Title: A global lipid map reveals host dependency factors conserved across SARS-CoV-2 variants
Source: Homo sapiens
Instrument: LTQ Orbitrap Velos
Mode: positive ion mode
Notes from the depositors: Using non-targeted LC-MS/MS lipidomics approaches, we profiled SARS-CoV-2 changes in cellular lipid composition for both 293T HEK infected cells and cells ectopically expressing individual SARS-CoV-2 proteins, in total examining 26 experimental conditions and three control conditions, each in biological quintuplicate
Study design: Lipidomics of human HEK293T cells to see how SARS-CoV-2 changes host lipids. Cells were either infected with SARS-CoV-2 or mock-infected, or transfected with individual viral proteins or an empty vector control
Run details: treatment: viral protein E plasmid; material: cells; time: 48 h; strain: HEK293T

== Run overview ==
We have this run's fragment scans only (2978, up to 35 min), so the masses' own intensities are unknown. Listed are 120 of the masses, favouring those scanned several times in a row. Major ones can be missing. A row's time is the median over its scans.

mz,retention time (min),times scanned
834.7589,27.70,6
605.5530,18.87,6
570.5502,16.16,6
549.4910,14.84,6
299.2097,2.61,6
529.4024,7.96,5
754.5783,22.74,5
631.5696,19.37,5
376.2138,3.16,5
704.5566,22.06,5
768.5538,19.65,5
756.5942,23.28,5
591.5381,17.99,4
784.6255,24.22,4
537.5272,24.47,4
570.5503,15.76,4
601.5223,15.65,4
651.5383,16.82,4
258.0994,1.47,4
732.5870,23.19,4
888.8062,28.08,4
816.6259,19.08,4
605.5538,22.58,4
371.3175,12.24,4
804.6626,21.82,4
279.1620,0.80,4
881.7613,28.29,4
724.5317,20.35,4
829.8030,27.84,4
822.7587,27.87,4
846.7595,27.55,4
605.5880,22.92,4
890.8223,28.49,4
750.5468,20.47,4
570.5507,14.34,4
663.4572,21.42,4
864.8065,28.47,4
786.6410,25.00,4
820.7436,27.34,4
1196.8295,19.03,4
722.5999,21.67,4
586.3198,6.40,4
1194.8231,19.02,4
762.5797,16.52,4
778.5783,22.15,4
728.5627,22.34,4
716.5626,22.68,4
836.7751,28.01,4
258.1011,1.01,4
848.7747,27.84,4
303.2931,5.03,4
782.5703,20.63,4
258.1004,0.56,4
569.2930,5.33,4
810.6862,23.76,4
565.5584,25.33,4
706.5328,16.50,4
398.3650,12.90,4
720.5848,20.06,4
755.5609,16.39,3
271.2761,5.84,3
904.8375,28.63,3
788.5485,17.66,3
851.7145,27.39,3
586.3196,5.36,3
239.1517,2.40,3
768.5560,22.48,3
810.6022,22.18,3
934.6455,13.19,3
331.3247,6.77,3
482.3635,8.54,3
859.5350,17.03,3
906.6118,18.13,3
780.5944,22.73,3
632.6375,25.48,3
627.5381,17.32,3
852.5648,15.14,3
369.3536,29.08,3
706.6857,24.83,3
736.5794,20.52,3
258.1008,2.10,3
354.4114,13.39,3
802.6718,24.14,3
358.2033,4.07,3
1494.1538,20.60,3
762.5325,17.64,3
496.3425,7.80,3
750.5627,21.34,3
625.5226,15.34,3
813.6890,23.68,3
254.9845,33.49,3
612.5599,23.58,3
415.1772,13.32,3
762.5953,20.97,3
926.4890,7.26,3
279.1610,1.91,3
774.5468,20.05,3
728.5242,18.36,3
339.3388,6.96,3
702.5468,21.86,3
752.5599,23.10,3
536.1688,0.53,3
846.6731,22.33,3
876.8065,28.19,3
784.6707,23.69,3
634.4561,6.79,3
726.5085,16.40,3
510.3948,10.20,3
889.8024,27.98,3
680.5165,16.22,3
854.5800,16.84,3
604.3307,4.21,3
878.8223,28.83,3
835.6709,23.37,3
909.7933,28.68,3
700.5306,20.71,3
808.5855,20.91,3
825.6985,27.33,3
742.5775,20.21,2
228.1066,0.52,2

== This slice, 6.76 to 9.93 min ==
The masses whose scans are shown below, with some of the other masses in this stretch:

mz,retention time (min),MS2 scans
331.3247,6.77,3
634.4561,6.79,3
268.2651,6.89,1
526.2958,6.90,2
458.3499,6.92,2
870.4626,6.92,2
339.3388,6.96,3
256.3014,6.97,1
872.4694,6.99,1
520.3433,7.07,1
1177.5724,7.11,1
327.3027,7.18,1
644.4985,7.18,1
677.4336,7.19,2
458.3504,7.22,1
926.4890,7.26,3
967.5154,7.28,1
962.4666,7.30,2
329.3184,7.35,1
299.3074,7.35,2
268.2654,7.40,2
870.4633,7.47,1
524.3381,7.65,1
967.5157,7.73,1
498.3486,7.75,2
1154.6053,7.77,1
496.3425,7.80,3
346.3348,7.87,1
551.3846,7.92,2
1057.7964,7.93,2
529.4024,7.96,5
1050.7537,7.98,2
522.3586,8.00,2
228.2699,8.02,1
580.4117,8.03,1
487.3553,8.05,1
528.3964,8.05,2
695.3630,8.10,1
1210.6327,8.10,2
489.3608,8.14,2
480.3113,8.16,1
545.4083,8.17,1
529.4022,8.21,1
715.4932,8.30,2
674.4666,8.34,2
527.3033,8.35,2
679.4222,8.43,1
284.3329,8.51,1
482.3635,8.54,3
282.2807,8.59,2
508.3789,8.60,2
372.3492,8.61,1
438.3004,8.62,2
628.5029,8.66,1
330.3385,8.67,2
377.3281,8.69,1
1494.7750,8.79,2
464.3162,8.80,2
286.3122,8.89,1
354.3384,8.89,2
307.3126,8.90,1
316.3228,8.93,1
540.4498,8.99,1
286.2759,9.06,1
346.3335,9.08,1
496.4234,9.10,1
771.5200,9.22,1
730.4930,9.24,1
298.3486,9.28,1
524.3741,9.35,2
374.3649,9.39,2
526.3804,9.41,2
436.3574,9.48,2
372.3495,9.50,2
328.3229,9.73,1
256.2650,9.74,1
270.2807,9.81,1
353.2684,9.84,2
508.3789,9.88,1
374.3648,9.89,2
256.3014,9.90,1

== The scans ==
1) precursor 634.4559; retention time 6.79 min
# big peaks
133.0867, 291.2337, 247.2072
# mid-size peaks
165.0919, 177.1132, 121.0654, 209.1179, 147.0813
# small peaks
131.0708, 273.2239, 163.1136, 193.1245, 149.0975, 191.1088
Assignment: Nonoxynol-9, CCCCCCCCCc1ccc(OCCOCCOCCOCCOCCOCCOCCOCCOCCO)cc1 or a close isomer (C33H60O10, [M+NH4]+).
Chance of each structure for C33H60O10 [M+NH4]+:
- Nonoxynol-9, CCCCCCCCCc1ccc(OCCOCCOCCOCCOCCOCCOCCOCCOCCO)cc1 0.38
- CCC(C)CC(C)(CC)c1ccc(OCCOCCOCCOCCOCCOCCOCCOCCOCCO)cc1 0.06
- CCC(C)CCC(CC)c1ccc(OCCOCCOCCOCCOCCOCCOCCOCCOCCO)cc1 0.05
- CCCCCCC(C)(C)c1ccc(OCCOCCOCCOCCOCCOCCOCCOCCOCCO)cc1 0.04
- not listed 0.47

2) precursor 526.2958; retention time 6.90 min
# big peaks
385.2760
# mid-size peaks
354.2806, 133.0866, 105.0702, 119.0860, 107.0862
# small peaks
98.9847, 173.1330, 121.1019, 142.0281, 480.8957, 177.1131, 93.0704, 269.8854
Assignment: lysophosphatidylethanolamine; LPE 22:6; C27H44NO7P; [M+H]+. Double-bond position and branching are not determined.

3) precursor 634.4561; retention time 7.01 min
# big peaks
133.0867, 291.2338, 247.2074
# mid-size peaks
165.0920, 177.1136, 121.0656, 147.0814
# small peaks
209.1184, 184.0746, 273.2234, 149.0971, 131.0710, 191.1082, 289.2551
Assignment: Nonoxynol-9, CCCCCCCCCc1ccc(OCCOCCOCCOCCOCCOCCOCCOCCOCCO)cc1 or a close isomer (C33H60O10, [M+NH4]+).
Chance of each structure for C33H60O10 [M+NH4]+:
- Nonoxynol-9, CCCCCCCCCc1ccc(OCCOCCOCCOCCOCCOCCOCCOCCOCCO)cc1 0.38
- CCC(C)CC(C)(CC)c1ccc(OCCOCCOCCOCCOCCOCCOCCOCCOCCO)cc1 0.06
- CCC(C)CCC(CC)c1ccc(OCCOCCOCCOCCOCCOCCOCCOCCOCCO)cc1 0.05
- CCCCCCC(C)(C)c1ccc(OCCOCCOCCOCCOCCOCCOCCOCCOCCO)cc1 0.04
- not listed 0.47

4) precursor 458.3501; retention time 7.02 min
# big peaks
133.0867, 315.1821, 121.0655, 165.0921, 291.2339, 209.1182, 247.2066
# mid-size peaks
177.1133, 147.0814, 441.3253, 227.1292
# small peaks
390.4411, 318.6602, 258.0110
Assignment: Ion C25H48NO6+, likely [M+NH4]+ of C25H44O6; structure open.
Chance of each structure for C25H44O6 [M+NH4]+:
- CCCCCCC(C)(C)c1ccc(OCCOCCOCCOCCOCCO)cc1 0.43
- CCCCCCCCCc1ccc(OCCOCCOCCOCCOCCO)cc1 0.11
- CCCCCC(C)(CC)c1ccc(OCCOCCOCCOCCOCCO)cc1 0.04
- CCC(C)CCC(CC)c1ccc(OCCOCCOCCOCCOCCO)cc1 0.04
- not listed 0.38

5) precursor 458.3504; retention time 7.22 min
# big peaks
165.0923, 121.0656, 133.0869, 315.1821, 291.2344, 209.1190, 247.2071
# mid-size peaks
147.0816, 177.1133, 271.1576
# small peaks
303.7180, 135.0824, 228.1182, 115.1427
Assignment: Ion C25H48NO6+, likely [M+NH4]+ of C25H44O6; structure open. Likely class: Benzene and substituted derivatives.
Chance of each structure for C25H44O6 [M+NH4]+:
- CCCCCCC(C)(C)c1ccc(OCCOCCOCCOCCOCCO)cc1 0.43
- CCCCCCCCCc1ccc(OCCOCCOCCOCCOCCO)cc1 0.11
- CCCCCC(C)(CC)c1ccc(OCCOCCOCCOCCOCCO)cc1 0.04
- CCC(C)CCC(CC)c1ccc(OCCOCCOCCOCCOCCO)cc1 0.04
- not listed 0.38

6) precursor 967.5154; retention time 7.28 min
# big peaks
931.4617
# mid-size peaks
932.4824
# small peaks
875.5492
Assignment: Best ion formula, uncertain: C59H71N2O10+. Another ion of the same compound would help confirm this.

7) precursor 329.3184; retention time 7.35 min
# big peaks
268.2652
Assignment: The ion is C19H41N2O2+.

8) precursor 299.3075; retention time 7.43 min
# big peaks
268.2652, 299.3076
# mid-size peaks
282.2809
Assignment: Ion C18H39N2O+, likely [M+H]+ of C18H38N2O; structure open.
Chance of each structure for C18H38N2O [M+H]+:
- N-[3-(methylamino)propyl]tetradecanamide, CCCCCCCCCCCCCC(=O)NCCCNC 0.44
- not listed 0.56

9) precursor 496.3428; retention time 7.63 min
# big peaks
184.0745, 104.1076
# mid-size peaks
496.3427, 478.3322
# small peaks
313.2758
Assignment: LPC 16:0, C24H50NO7P, [M+H]+; lysophosphatidylcholine by its class-specific fragments.

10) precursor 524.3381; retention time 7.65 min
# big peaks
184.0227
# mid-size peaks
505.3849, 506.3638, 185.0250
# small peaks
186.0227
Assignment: The ion is C25H51NO8P+. A better scan would help confirm this.

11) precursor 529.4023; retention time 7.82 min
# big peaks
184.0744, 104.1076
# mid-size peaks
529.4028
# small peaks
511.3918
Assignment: The ion is best explained as C32H53N2O4+.

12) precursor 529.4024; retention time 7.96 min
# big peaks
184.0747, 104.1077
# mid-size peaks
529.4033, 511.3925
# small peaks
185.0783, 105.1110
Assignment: Precursor ion composition C32H53N2O4+; no structure assigned.

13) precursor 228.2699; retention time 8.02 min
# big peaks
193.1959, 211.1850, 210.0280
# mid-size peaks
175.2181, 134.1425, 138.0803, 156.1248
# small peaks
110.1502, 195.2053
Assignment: Best ion formula, uncertain: C15H34N+. Some main peaks are unassigned, so the spectrum may be mixed.

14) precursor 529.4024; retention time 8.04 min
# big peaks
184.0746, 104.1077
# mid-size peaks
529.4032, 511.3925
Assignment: Level 4: C32H53N2O4+.

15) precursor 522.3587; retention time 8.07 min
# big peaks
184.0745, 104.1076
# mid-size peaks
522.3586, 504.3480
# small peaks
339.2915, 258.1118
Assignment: Fragments are those of a lysophosphatidylcholine. Mass fits LPC 18:1, C26H52NO7P, as [M+H]+. The chain is known only by its carbons and double bonds.

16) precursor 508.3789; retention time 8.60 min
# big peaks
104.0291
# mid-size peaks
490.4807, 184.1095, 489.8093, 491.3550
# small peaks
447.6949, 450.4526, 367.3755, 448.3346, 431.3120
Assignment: Best ion formula, uncertain: C26H55NO6P+. Some main peaks are unassigned, so the spectrum may be mixed.

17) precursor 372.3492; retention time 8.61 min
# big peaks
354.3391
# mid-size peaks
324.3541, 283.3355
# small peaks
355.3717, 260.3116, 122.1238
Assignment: Precursor loses H2O to 354.3391. The ion is C22H46NO3+. A better scan would help confirm this.

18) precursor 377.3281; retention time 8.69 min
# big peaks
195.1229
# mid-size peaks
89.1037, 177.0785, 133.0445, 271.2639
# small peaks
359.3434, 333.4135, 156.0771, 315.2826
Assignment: Best ion formula, uncertain: C21H45O5+.
Chance of each structure for C21H44O5 [M+H]+:
- 2-[2-[2-(2-tridecoxyethoxy)ethoxy]ethoxy]ethanol, CCCCCCCCCCCCCOCCOCCOCCOCCO 0.34
- not listed 0.66

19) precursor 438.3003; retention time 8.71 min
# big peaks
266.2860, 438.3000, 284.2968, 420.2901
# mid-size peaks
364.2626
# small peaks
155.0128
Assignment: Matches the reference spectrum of LPE O-16:1: C21H44NO6P, ion [M+H]+. Double-bond position and branching are not determined.

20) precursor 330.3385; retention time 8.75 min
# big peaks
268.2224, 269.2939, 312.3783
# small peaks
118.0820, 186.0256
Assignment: Best ion formula, uncertain: C20H44NO2+. Some main peaks are unassigned, so the spectrum may be mixed.

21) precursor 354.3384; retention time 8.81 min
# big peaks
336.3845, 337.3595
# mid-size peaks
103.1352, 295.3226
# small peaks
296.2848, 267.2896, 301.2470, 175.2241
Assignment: The ion is C22H44NO2+. A better scan would help confirm this. Some main peaks are unassigned, so the spectrum may be mixed.

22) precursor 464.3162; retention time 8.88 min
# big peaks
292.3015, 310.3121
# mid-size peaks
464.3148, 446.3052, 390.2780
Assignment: Lipid LPE O-18:2 (C23H46NO6P, [M+H]+); chains and positions are not fixed.

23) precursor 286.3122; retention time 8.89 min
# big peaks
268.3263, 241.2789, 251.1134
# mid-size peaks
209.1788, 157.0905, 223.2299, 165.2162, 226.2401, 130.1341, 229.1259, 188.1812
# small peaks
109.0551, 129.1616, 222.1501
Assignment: Best ion formula, uncertain: C18H40NO+. Some main peaks are unassigned, so the spectrum may be mixed.

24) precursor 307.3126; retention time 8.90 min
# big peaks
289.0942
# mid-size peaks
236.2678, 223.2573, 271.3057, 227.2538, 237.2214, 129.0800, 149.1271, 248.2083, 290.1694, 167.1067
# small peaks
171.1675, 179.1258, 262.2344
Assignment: Best ion formula, uncertain: C20H39N2+. A better scan would help confirm this. Some main peaks are unassigned, so the spectrum may be mixed.

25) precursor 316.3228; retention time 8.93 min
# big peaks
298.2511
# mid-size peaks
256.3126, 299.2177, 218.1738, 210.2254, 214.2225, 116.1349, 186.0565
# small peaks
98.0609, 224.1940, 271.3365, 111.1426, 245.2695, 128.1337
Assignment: Best ion formula, uncertain: C19H42NO2+. Some main peaks are unassigned, so the spectrum may be mixed.

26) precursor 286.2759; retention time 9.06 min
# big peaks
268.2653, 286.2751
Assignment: Ion C17H36NO2+, likely [M+H]+ of C17H35NO2; structure open.

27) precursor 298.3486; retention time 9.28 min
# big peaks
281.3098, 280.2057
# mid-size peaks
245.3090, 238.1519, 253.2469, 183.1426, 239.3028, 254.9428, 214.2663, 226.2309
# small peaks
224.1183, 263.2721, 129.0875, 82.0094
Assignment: The ion is C20H44N+. Some main peaks are unassigned, so the spectrum may be mixed.

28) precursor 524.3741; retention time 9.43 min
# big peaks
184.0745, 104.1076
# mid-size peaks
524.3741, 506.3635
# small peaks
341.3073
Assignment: Level 3: LPC 18:0 | C26H54NO7P | [M+H]+.

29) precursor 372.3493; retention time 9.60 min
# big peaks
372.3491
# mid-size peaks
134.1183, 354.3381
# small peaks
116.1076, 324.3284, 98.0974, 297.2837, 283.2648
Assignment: Ion C22H46NO3+, likely [M+H]+ of C22H45NO3; structure open.
Chance of each structure for C22H45NO3 [M+H]+:
- N,N-bis(2-hydroxypropyl)hexadecanamide, CCCCCCCCCCCCCCCC(=O)N(CC(C)O)CC(C)O 0.47
- not listed 0.53

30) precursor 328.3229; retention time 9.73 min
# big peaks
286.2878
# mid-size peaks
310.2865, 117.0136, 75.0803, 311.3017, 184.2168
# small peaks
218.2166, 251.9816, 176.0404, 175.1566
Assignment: The ion is C20H42NO2+.

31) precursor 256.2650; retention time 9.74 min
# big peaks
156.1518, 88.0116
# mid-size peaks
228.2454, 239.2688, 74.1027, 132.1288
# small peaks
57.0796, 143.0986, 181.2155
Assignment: The ion is C16H34NO+.

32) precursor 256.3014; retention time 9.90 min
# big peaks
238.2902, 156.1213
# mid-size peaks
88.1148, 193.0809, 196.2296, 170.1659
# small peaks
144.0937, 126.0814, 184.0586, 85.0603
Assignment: Precursor loses H2O to 238.2902. No formula scored well. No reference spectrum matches.

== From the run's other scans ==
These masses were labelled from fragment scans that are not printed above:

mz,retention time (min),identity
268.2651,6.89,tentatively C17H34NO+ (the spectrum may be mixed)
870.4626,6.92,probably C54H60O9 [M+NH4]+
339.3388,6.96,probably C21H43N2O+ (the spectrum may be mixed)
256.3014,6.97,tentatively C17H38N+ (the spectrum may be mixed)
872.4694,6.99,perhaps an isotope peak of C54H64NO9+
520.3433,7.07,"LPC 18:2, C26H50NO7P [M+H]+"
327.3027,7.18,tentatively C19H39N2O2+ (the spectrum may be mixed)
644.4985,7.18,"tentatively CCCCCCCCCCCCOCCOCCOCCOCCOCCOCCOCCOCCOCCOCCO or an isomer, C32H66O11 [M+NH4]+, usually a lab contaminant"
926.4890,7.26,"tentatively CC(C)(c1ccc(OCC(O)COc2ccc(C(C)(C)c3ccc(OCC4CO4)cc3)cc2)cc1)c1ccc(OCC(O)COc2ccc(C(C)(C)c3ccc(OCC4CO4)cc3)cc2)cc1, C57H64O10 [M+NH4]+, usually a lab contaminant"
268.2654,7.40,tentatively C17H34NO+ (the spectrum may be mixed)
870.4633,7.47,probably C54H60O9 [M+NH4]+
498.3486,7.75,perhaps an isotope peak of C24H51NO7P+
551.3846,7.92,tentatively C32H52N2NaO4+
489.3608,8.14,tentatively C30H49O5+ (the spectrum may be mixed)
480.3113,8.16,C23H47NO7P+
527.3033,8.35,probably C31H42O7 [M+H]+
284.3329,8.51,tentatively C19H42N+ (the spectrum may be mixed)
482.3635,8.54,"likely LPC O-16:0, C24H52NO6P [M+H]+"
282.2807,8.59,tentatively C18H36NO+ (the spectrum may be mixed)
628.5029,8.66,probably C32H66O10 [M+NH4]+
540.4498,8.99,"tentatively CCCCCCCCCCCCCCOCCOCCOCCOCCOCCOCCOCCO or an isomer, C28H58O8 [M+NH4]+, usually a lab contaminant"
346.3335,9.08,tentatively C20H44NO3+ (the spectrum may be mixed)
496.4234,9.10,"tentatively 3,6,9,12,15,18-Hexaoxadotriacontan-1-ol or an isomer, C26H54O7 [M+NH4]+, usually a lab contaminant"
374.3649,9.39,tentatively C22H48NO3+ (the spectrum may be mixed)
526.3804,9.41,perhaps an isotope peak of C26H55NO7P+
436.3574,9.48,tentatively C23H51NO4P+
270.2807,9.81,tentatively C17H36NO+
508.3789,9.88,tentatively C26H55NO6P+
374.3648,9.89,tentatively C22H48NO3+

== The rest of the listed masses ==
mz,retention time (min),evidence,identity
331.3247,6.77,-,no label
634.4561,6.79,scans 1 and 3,"Nonoxynol-9 or an isomer, C33H60O10 [M+NH4]+, usually a lab contaminant"
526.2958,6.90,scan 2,"LPE 22:6, C27H44NO7P [M+H]+"
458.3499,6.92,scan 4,probably C25H44O6 [M+NH4]+
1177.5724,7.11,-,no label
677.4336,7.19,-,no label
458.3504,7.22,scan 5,probably C25H44O6 [M+NH4]+
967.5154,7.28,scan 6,tentatively C59H71N2O10+
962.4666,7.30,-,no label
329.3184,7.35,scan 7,C19H41N2O2+
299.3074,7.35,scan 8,probably C18H38N2O [M+H]+
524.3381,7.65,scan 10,probably C25H51NO8P+
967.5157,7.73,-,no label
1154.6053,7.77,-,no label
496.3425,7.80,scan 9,"LPC 16:0, C24H50NO7P [M+H]+"
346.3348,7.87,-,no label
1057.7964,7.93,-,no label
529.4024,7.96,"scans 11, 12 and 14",C32H53N2O4+
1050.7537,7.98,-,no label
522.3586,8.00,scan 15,"LPC 18:1, C26H52NO7P [M+H]+"
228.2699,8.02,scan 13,tentatively C15H34N+ (the spectrum may be mixed)
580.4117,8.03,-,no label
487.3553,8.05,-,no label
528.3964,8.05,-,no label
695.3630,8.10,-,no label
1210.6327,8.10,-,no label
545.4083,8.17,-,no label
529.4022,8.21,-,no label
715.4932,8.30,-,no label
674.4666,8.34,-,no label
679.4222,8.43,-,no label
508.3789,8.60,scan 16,tentatively C26H55NO6P+ (the spectrum may be mixed)
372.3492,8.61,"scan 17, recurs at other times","probably C22H46NO3+ (perhaps background, or a peak's tail)"
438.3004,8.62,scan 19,"putatively LPE O-16:1, C21H44NO6P [M+H]+"
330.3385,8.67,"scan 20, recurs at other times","tentatively C20H44NO2+ (the spectrum may be mixed) (perhaps background, or a peak's tail)"
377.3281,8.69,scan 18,tentatively C21H45O5+
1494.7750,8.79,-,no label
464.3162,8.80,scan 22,"LPE O-18:2, C23H46NO6P [M+H]+"
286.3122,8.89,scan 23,tentatively C18H40NO+ (the spectrum may be mixed)
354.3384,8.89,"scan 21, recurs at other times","probably C22H44NO2+ (the spectrum may be mixed) (perhaps background, or a peak's tail)"
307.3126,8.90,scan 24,tentatively C20H39N2+ (the spectrum may be mixed)
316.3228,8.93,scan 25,tentatively C19H42NO2+ (the spectrum may be mixed)
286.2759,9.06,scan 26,probably C17H35NO2 [M+H]+
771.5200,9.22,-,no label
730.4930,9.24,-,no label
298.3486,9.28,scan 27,probably C20H44N+ (the spectrum may be mixed)
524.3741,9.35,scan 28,"LPC 18:0, C26H54NO7P [M+H]+"
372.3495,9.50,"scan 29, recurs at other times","probably C22H45NO3 [M+H]+ (perhaps background, or a peak's tail)"
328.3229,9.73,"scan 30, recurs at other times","C20H42NO2+ (perhaps background, or a peak's tail)"
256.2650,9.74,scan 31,C16H34NO+
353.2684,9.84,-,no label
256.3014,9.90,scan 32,no label